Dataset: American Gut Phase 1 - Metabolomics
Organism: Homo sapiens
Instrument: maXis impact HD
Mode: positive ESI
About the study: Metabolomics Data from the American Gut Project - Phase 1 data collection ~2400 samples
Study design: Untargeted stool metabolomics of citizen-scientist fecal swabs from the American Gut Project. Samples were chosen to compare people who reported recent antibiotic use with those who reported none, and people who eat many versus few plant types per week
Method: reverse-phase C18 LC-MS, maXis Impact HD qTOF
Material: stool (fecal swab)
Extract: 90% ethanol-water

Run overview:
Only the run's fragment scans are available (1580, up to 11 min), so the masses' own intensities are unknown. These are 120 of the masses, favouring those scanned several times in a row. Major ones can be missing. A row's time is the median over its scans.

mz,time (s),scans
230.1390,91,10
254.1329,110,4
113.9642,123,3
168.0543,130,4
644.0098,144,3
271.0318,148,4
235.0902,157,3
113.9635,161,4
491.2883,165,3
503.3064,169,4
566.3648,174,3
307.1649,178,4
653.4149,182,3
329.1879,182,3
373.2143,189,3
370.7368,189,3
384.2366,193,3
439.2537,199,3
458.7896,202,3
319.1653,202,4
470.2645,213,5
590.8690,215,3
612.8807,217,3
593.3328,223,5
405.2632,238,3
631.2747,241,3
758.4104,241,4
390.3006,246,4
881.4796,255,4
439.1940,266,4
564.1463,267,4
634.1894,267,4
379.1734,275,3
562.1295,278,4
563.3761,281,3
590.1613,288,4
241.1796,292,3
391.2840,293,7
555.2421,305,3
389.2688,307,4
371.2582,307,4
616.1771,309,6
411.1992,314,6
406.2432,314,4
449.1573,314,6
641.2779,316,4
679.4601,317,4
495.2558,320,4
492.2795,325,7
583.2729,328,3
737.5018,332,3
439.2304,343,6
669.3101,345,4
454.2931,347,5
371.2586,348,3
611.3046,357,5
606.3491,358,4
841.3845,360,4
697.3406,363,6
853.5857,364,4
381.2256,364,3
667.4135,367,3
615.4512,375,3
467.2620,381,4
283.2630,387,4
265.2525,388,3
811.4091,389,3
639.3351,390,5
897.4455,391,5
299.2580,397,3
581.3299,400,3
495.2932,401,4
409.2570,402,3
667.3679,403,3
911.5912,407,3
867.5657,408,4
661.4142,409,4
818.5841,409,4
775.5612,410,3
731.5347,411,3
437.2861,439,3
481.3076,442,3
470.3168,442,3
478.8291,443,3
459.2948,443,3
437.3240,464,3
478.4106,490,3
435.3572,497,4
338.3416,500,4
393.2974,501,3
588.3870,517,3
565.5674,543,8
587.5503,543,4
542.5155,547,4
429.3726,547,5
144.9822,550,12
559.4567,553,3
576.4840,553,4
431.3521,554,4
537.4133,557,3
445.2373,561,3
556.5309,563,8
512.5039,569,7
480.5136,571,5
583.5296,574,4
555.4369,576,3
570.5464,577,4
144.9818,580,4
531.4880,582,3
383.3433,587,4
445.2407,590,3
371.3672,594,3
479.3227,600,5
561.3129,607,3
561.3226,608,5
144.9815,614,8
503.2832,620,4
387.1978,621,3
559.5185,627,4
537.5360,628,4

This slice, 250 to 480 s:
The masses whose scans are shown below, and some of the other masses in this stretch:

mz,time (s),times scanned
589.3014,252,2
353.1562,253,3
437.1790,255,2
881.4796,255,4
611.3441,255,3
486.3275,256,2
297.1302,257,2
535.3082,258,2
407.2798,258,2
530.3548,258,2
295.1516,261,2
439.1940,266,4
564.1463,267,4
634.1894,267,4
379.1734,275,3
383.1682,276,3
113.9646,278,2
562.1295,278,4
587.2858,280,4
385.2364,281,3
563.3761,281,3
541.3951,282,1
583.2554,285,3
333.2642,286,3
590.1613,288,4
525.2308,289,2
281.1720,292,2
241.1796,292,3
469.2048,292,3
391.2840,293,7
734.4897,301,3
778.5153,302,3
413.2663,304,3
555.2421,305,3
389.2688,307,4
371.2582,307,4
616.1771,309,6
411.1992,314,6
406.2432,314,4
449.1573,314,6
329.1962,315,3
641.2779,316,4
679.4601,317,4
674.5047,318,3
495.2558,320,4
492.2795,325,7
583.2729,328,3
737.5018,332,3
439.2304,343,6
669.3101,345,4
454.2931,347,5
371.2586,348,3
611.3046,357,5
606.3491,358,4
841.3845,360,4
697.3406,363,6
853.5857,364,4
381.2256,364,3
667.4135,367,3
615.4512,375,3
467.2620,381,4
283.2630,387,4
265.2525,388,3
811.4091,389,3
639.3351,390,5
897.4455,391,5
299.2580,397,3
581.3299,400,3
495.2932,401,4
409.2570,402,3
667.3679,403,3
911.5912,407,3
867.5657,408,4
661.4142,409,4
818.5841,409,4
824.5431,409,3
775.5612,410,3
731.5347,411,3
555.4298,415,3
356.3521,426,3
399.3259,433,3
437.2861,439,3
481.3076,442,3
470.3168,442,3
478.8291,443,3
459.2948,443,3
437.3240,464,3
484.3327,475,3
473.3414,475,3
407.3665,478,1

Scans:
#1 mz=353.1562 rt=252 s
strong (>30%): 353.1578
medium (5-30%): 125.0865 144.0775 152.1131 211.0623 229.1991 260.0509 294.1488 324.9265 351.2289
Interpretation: Best ion formula, uncertain: C16H26NaO7+. This scan alone may not settle the call.

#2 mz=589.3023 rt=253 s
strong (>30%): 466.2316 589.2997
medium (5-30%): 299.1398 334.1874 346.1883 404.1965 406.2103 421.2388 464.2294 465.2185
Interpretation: Ion C33H41N4O6+, likely [M+H]+ of C33H40N4O6; structure open. Confidence 0.76. Likely class: Tetrapyrroles and derivatives. This scan alone may not settle the call.
Chance of each structure for C33H40N4O6 [M+H]+:
- 0.27 C=CC1=C(C)C(CC2=NC(=Cc3[nH]c(CC4NC(=O)C(C)=C4CC)c(C)c3CCC(=O)O)C(CCC(=O)O)=C2C)NC1=O
- 0.03 CCC1=C(C)C(C=c2[nH]c(=Cc3[nH]c(CC4NC(=O)C(C)=C4CC)c(C)c3CCC(=O)O)c(CCC(=O)O)c2C)=NC1=O
- 0.03 CCC1=C(C)C(=O)N=C1C=c1[nH]c(=Cc2[nH]c(CC3NC(=O)C(CC)=C3C)c(C)c2CCC(=O)O)c(CCC(=O)O)c1C
- 0.67 none of these

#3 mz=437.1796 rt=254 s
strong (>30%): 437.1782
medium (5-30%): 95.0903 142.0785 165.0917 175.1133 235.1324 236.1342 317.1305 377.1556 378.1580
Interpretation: Ion formula C20H30NaO9+; adduct and structure open. This scan alone may not settle the call.

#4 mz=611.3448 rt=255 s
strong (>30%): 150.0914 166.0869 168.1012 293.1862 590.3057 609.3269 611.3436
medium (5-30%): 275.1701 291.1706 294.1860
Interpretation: Assigned ions: 293.1862 C16H25N2O3+, 168.1012 C9H14NO2+, 166.0869 C9H12NO2+, 150.0914 C9H12NO+. Ion C33H47N4O7+, likely [M+H]+ of C33H46N4O7; structure open. Confidence 0.79.

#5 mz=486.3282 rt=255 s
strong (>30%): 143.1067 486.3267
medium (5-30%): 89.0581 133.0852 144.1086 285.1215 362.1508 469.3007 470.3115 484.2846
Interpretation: Best ion formula, uncertain: C22H48NO10+. Another ion of the same compound would help confirm this. Confidence 0.58.

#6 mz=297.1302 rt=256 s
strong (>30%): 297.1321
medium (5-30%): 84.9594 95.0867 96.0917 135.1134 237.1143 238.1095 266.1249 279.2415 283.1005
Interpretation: Ion formula C13H22NaO6+; adduct and structure open. This scan alone may not settle the call.

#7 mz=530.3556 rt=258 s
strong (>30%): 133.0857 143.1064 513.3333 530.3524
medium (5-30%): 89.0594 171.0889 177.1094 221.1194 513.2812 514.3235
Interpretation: [M+NH4]+ of C24H48O11; best candidate, uncertain: CCCCCC(=O)OCCOCCOCCOCCOCCOCCOCCOCCOCCO. This scan alone may not settle the call. Confidence 0.62.
Chance of each structure for C24H48O11 [M+NH4]+:
- 0.62 CCCCCC(=O)OCCOCCOCCOCCOCCOCCOCCOCCOCCO
- 0.38 none of these

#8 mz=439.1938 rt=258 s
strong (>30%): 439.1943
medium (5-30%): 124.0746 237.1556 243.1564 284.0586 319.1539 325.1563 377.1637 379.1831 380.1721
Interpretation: Best ion formula, uncertain: C20H32NaO9+. This scan alone may not settle the call.

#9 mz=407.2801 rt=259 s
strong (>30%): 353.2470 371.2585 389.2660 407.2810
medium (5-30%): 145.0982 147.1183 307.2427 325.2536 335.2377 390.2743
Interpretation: [M+H]+ of C24H38O5; probably 3-alpha-7-beta-12-keto, CC(CCC(=O)O)C1CCC2C3C(O)CC4CC(O)CCC4(C)C3CC(=O)C12C or a near isomer. Confidence 0.74. Likely class: Steroids and steroid derivatives.
Chance of each structure for C24H38O5 [M+H]+:
- 0.24 3-alpha-7-beta-12-keto, CC(CCC(=O)O)C1CCC2C3C(O)CC4CC(O)CCC4(C)C3CC(=O)C12C
- 0.09 CC(CCC(=O)O)C1CCC2C3C(=O)CC4CC(O)CCC4(C)C3C(O)CC12C
- 0.08 3alpha,12beta-Dihydroxy-11-oxo-5beta-cholan-24-oic Acid, CC(CCC(=O)O)C1CCC2C3CCC4CC(O)CCC4(C)C3C(=O)C(O)C12C
- 0.03 CC(CCC(=O)O)C1CC(=O)C2C3CCC4CC(O)CCC4(C)C3CC(O)C12C
- 0.56 none of these

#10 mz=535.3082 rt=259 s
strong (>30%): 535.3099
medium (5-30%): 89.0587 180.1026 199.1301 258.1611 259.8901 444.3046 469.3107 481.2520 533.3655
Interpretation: Elutes with scan 7, and the two masses fit one molecule, C24H48O11, as [M+NH4]+ there and [M+Na]+ here. So this ion is probably C24H48NaO11+.

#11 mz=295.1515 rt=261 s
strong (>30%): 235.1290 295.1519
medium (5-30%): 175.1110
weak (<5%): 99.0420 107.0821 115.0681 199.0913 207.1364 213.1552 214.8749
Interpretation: Best ion formula, uncertain: C14H24NaO5+. Confidence 0.83.

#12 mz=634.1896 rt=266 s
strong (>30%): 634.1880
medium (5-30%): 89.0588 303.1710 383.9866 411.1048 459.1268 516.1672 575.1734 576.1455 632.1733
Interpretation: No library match. No confident formula. By mass alone: 89.0588 C4H9O2+.

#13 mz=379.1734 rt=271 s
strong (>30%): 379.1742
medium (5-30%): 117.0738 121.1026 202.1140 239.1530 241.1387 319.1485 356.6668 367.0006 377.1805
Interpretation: Ion formula C18H28NaO7+; adduct and structure open. This scan alone may not settle the call.

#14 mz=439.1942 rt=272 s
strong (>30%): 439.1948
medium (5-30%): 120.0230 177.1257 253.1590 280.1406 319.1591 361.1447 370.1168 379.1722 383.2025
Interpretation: Best ion formula, uncertain: C20H32NaO9+. This scan alone may not settle the call.

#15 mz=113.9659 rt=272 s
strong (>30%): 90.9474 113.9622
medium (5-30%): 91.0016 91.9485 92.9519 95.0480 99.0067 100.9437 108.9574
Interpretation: Probably not a sample metabolite as such: iron adduct ion, FeC2H4NO+. Confidence 0.96.

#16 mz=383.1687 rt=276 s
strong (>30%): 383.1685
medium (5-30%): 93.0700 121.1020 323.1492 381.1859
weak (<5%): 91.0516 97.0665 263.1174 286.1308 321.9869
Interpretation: Best ion formula, uncertain: C17H28NaO8+. This scan alone may not settle the call.

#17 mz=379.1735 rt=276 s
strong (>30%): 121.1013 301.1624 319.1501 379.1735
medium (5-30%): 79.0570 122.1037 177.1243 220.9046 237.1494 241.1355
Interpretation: Best ion formula, uncertain: C18H28NaO7+. This scan alone may not settle the call.

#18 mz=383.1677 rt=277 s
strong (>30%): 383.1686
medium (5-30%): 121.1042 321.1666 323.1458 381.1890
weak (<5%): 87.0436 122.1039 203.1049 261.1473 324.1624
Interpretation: Best ion formula, uncertain: C17H28NaO8+.

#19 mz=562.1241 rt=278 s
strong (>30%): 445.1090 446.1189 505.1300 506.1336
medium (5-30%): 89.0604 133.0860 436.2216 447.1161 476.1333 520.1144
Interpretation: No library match. No confident formula. Mass differences fit C2H2O to 520.1144. By mass alone: 133.0860 C6H13O3+, 89.0604 C4H9O2+.

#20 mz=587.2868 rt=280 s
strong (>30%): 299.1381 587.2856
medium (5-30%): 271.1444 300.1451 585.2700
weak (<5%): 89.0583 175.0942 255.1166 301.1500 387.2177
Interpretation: Best ion formula, uncertain: C33H39N4O6+. Confidence 0.83. Likely class: Tetrapyrroles and derivatives.
Chance of each structure for C33H38N4O6 [M+H]+:
- 0.18 CC=C1C(=Cc2[nH]c(C=c3[nH]c(=CC4=NC(=O)C(CC)=C4C)c(C)c3CCC(=O)O)c(CCC(=O)O)c2C)N=C(O)C1C
- 0.05 C=Cc1c(CC2=NC(=O)C(CCC(=O)O)=C2C)[nH]c(Cc2[nH]c(CC3=NC(=O)C(CCC(=O)O)=C3C)c(C)c2CC)c1C
- 0.77 none of these

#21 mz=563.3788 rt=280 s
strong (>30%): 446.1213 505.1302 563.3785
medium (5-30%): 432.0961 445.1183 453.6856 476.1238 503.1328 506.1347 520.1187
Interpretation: Best ion formula, uncertain: C27H56NaO10+. Another ion of the same compound would help confirm this. Much of the strong signal is not assigned to this ion.

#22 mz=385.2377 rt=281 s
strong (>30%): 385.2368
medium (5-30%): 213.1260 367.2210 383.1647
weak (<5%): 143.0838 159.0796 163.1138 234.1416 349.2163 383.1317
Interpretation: Assigned ions: 349.2163 C24H29O2+, 213.1260 C15H17O+. Best ion formula, uncertain: C24H33O4+.

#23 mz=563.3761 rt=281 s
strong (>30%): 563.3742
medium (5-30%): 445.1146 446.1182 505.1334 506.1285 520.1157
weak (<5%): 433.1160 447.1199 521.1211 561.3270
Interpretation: Best ion formula, uncertain: C27H56NaO10+. Another ion of the same compound would help confirm this.

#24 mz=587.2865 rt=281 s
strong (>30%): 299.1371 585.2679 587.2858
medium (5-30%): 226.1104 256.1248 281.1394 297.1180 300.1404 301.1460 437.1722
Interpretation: Best ion formula, uncertain: C33H39N4O6+. Confidence 0.60. Likely class: Tetrapyrroles and derivatives.
Chance of each structure for C33H38N4O6 [M+H]+:
- 0.10 CC=C1C(=Cc2[nH]c(C=c3[nH]c(=CC4=NC(=O)C(CC)=C4C)c(C)c3CCC(=O)O)c(CCC(=O)O)c2C)N=C(O)C1C
- 0.90 none of these

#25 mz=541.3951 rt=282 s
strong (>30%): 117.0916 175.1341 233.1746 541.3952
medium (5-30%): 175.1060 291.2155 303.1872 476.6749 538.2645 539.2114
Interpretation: Likely PPG (9), CC(O)COC(C)COC(C)COC(C)COC(C)COC(C)COC(C)COC(C)COC(C)CO (C27H56O10, [M+H]+).

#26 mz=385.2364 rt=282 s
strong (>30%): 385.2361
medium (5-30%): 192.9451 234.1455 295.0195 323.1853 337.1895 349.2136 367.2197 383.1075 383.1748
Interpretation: Ion formula C24H33O4+; adduct and structure open. This scan alone may not settle the call. Much of the strong signal is not assigned to this ion.

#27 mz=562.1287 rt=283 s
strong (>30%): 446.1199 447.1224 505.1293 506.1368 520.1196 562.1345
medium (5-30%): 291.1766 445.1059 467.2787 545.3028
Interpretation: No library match. No confident formula. Mass differences fit C2H2O to 520.1196.

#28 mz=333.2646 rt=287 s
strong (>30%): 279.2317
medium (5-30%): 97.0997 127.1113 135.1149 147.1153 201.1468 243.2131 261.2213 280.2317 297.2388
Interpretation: Best ion formula, uncertain: C18H37O5+. Confidence 0.51.
Chance of each structure for C18H36O5 [M+H]+:
- 0.14 9,10,12-trihydroxyoctadecanoic acid, CCCCCCC(O)CC(O)C(O)CCCCCCCC(=O)O
- 0.07 Isophloionolic acid, O=C(O)CCCCCCCC(O)C(O)CCCCCCCCO
- 0.03 9,10,13-trihydroxystearic acid, CCCCCC(O)CCC(O)C(O)CCCCCCCC(=O)O
- 0.76 none of these

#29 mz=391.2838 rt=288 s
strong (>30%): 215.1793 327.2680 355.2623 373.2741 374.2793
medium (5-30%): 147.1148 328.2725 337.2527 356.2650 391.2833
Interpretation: [M+H]+ of C24H38O4; a weak lead is 12-Ketolithocholic acid, CC(CCC(=O)O)C1CCC2C3CCC4CC(O)CCC4(C)C3CC(=O)C12C or something close to it. Confidence 0.51. Likely class: Steroids and steroid derivatives.
Chance of each structure for C24H38O4 [M+H]+:
- 0.23 12-Ketolithocholic acid, CC(CCC(=O)O)C1CCC2C3CCC4CC(O)CCC4(C)C3CC(=O)C12C
- 0.08 3beta-Hydroxy-11-oxo-5beta-cholan-24-oic Acid, CC(CCC(=O)O)C1CCC2C3CCC4CC(O)CCC4(C)C3C(=O)CC12C
- 0.05 3a,7k-chenodeoxy-cholic-acid, CC(CCC(=O)O)C1CCC2C3C(=O)CC4CC(O)CCC4(C)C3CCC12C
- 0.64 none of these

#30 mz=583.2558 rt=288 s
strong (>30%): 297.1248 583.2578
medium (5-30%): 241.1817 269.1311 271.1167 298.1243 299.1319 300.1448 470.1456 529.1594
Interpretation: Ion C33H35N4O6+, likely [M+H]+ of C33H34N4O6; structure open. Confidence 0.82.

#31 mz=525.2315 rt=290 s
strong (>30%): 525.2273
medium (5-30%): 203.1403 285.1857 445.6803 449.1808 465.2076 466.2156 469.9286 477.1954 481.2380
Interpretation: Best ion formula, uncertain: C24H38NaO11+. This scan alone may not settle the call.

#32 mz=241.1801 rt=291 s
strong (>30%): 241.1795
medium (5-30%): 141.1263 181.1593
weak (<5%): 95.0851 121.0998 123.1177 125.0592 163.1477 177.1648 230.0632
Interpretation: Ion formula C14H25O3+; adduct and structure open. This scan alone may not settle the call. Confidence 0.93.

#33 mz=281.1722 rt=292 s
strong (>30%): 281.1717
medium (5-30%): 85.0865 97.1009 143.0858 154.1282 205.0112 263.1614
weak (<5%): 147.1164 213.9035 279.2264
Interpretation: Best ion formula, uncertain: C14H26NaO4+. Confidence 0.71.

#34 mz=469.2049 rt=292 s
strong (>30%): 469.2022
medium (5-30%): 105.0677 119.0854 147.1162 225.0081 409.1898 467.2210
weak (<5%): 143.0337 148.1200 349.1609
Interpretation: Best ion formula, uncertain: C21H34NaO10+. Confidence 0.57.

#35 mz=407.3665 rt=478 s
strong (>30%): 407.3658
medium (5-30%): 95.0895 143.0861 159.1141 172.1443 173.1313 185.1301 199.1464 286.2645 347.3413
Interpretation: Best ion formula, uncertain: C30H47+. Another ion of the same compound would help confirm this.

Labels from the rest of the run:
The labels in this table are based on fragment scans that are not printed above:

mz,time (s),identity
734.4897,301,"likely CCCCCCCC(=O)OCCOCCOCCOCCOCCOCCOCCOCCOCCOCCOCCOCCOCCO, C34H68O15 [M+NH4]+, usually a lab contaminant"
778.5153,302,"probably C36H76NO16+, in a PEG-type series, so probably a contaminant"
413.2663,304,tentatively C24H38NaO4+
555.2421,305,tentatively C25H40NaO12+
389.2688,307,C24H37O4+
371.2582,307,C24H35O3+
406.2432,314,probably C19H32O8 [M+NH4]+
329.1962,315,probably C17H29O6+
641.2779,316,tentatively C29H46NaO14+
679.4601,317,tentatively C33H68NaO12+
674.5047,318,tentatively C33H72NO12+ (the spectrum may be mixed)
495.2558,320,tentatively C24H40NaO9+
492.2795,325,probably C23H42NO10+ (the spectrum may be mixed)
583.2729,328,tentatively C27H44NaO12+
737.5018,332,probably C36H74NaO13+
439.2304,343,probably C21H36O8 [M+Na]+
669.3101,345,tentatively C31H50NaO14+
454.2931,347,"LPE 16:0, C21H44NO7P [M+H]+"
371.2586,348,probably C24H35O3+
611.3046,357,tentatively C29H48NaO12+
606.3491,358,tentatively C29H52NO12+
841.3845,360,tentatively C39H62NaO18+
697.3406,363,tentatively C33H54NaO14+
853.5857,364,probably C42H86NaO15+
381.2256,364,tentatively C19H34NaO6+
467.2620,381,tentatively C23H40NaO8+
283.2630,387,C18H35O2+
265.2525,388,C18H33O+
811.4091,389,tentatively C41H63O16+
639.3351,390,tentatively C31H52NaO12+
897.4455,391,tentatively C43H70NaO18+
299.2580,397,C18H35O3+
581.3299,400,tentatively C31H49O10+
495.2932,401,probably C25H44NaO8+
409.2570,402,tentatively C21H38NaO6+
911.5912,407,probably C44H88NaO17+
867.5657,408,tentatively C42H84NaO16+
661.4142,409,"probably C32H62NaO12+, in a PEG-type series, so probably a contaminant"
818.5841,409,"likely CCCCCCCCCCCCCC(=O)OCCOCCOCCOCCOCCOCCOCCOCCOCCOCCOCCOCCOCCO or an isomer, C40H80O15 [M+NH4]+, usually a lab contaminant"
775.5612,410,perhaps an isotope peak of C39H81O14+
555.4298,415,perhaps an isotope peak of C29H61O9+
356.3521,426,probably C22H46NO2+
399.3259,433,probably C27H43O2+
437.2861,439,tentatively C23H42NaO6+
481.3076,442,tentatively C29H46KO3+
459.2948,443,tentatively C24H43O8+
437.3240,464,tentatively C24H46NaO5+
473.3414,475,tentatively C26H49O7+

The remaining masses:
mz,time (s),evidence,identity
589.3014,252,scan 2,probably C33H40N4O6 [M+H]+
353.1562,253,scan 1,tentatively C16H26NaO7+
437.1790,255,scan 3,probably C20H30NaO9+
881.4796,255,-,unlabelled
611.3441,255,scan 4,probably C33H46N4O7 [M+H]+
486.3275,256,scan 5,tentatively C22H48NO10+
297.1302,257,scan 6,probably C13H22NaO6+
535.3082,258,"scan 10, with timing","probably [M+Na]+ of the molecule that gives 530.3548 (tentatively CCCCCC(=O)OCCOCCOCCOCCOCCOCCOCCOCCOCCO), usually a lab contaminant"
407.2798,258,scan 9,"likely 3-alpha-7-beta-12-keto or an isomer, C24H38O5 [M+H]+"
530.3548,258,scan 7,"tentatively CCCCCC(=O)OCCOCCOCCOCCOCCOCCOCCOCCOCCO, C24H48O11 [M+NH4]+, usually a lab contaminant"
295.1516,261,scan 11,tentatively C14H24NaO5+
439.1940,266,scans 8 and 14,tentatively C20H32NaO9+
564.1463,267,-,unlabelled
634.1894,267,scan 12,unlabelled
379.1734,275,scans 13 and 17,probably C18H28NaO7+
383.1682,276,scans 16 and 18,tentatively C17H28NaO8+
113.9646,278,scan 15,probably an iron adduct ion
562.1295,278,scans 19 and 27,unlabelled
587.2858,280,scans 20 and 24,tentatively C33H39N4O6+
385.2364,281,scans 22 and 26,tentatively C24H33O4+
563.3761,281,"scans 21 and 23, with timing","probably [M+Na]+ of the molecule that gives 541.3951 (likely PPG (9)), usually a lab contaminant"
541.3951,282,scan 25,"likely PPG (9), C27H56O10 [M+H]+, usually a lab contaminant"
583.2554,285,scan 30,probably C33H34N4O6 [M+H]+
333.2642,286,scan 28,tentatively C18H37O5+
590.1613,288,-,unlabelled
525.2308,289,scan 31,tentatively C24H38NaO11+
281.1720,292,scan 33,tentatively C14H26NaO4+
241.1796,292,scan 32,probably C14H25O3+
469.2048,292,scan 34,tentatively C21H34NaO10+
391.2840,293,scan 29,"tentatively 12-Ketolithocholic acid or an isomer, C24H38O4 [M+H]+"
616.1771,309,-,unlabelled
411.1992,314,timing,probably [M+Na]+ of the molecule that gives 406.2432 (C19H32O8)
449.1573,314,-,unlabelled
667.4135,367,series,"probably a PEG-type polymer or detergent, in a series with steps of C2H4O"
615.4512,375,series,"probably a PEG-type polymer or detergent, in a series with steps of C2H4O"
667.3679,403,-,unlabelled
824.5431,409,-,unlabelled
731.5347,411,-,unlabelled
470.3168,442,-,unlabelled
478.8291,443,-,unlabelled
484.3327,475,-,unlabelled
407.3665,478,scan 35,tentatively C30H47+

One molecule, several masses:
- At 258 s, 2 masses probably come from one molecule, tentatively CCCCCC(=O)OCCOCCOCCOCCOCCOCCOCCOCCOCCO (C24H48O11), usually a lab contaminant: 530.3548 [M+NH4]+ and 535.3082 [M+Na]+.
- At 282 s, 2 masses probably come from one molecule, likely PPG (9) (C27H56O10), usually a lab contaminant: 541.3951 [M+H]+ and 563.3761 [M+Na]+.
- At 314 s, 2 masses probably come from one molecule, C19H32O8: 406.2432 [M+NH4]+ and 411.1992 [M+Na]+.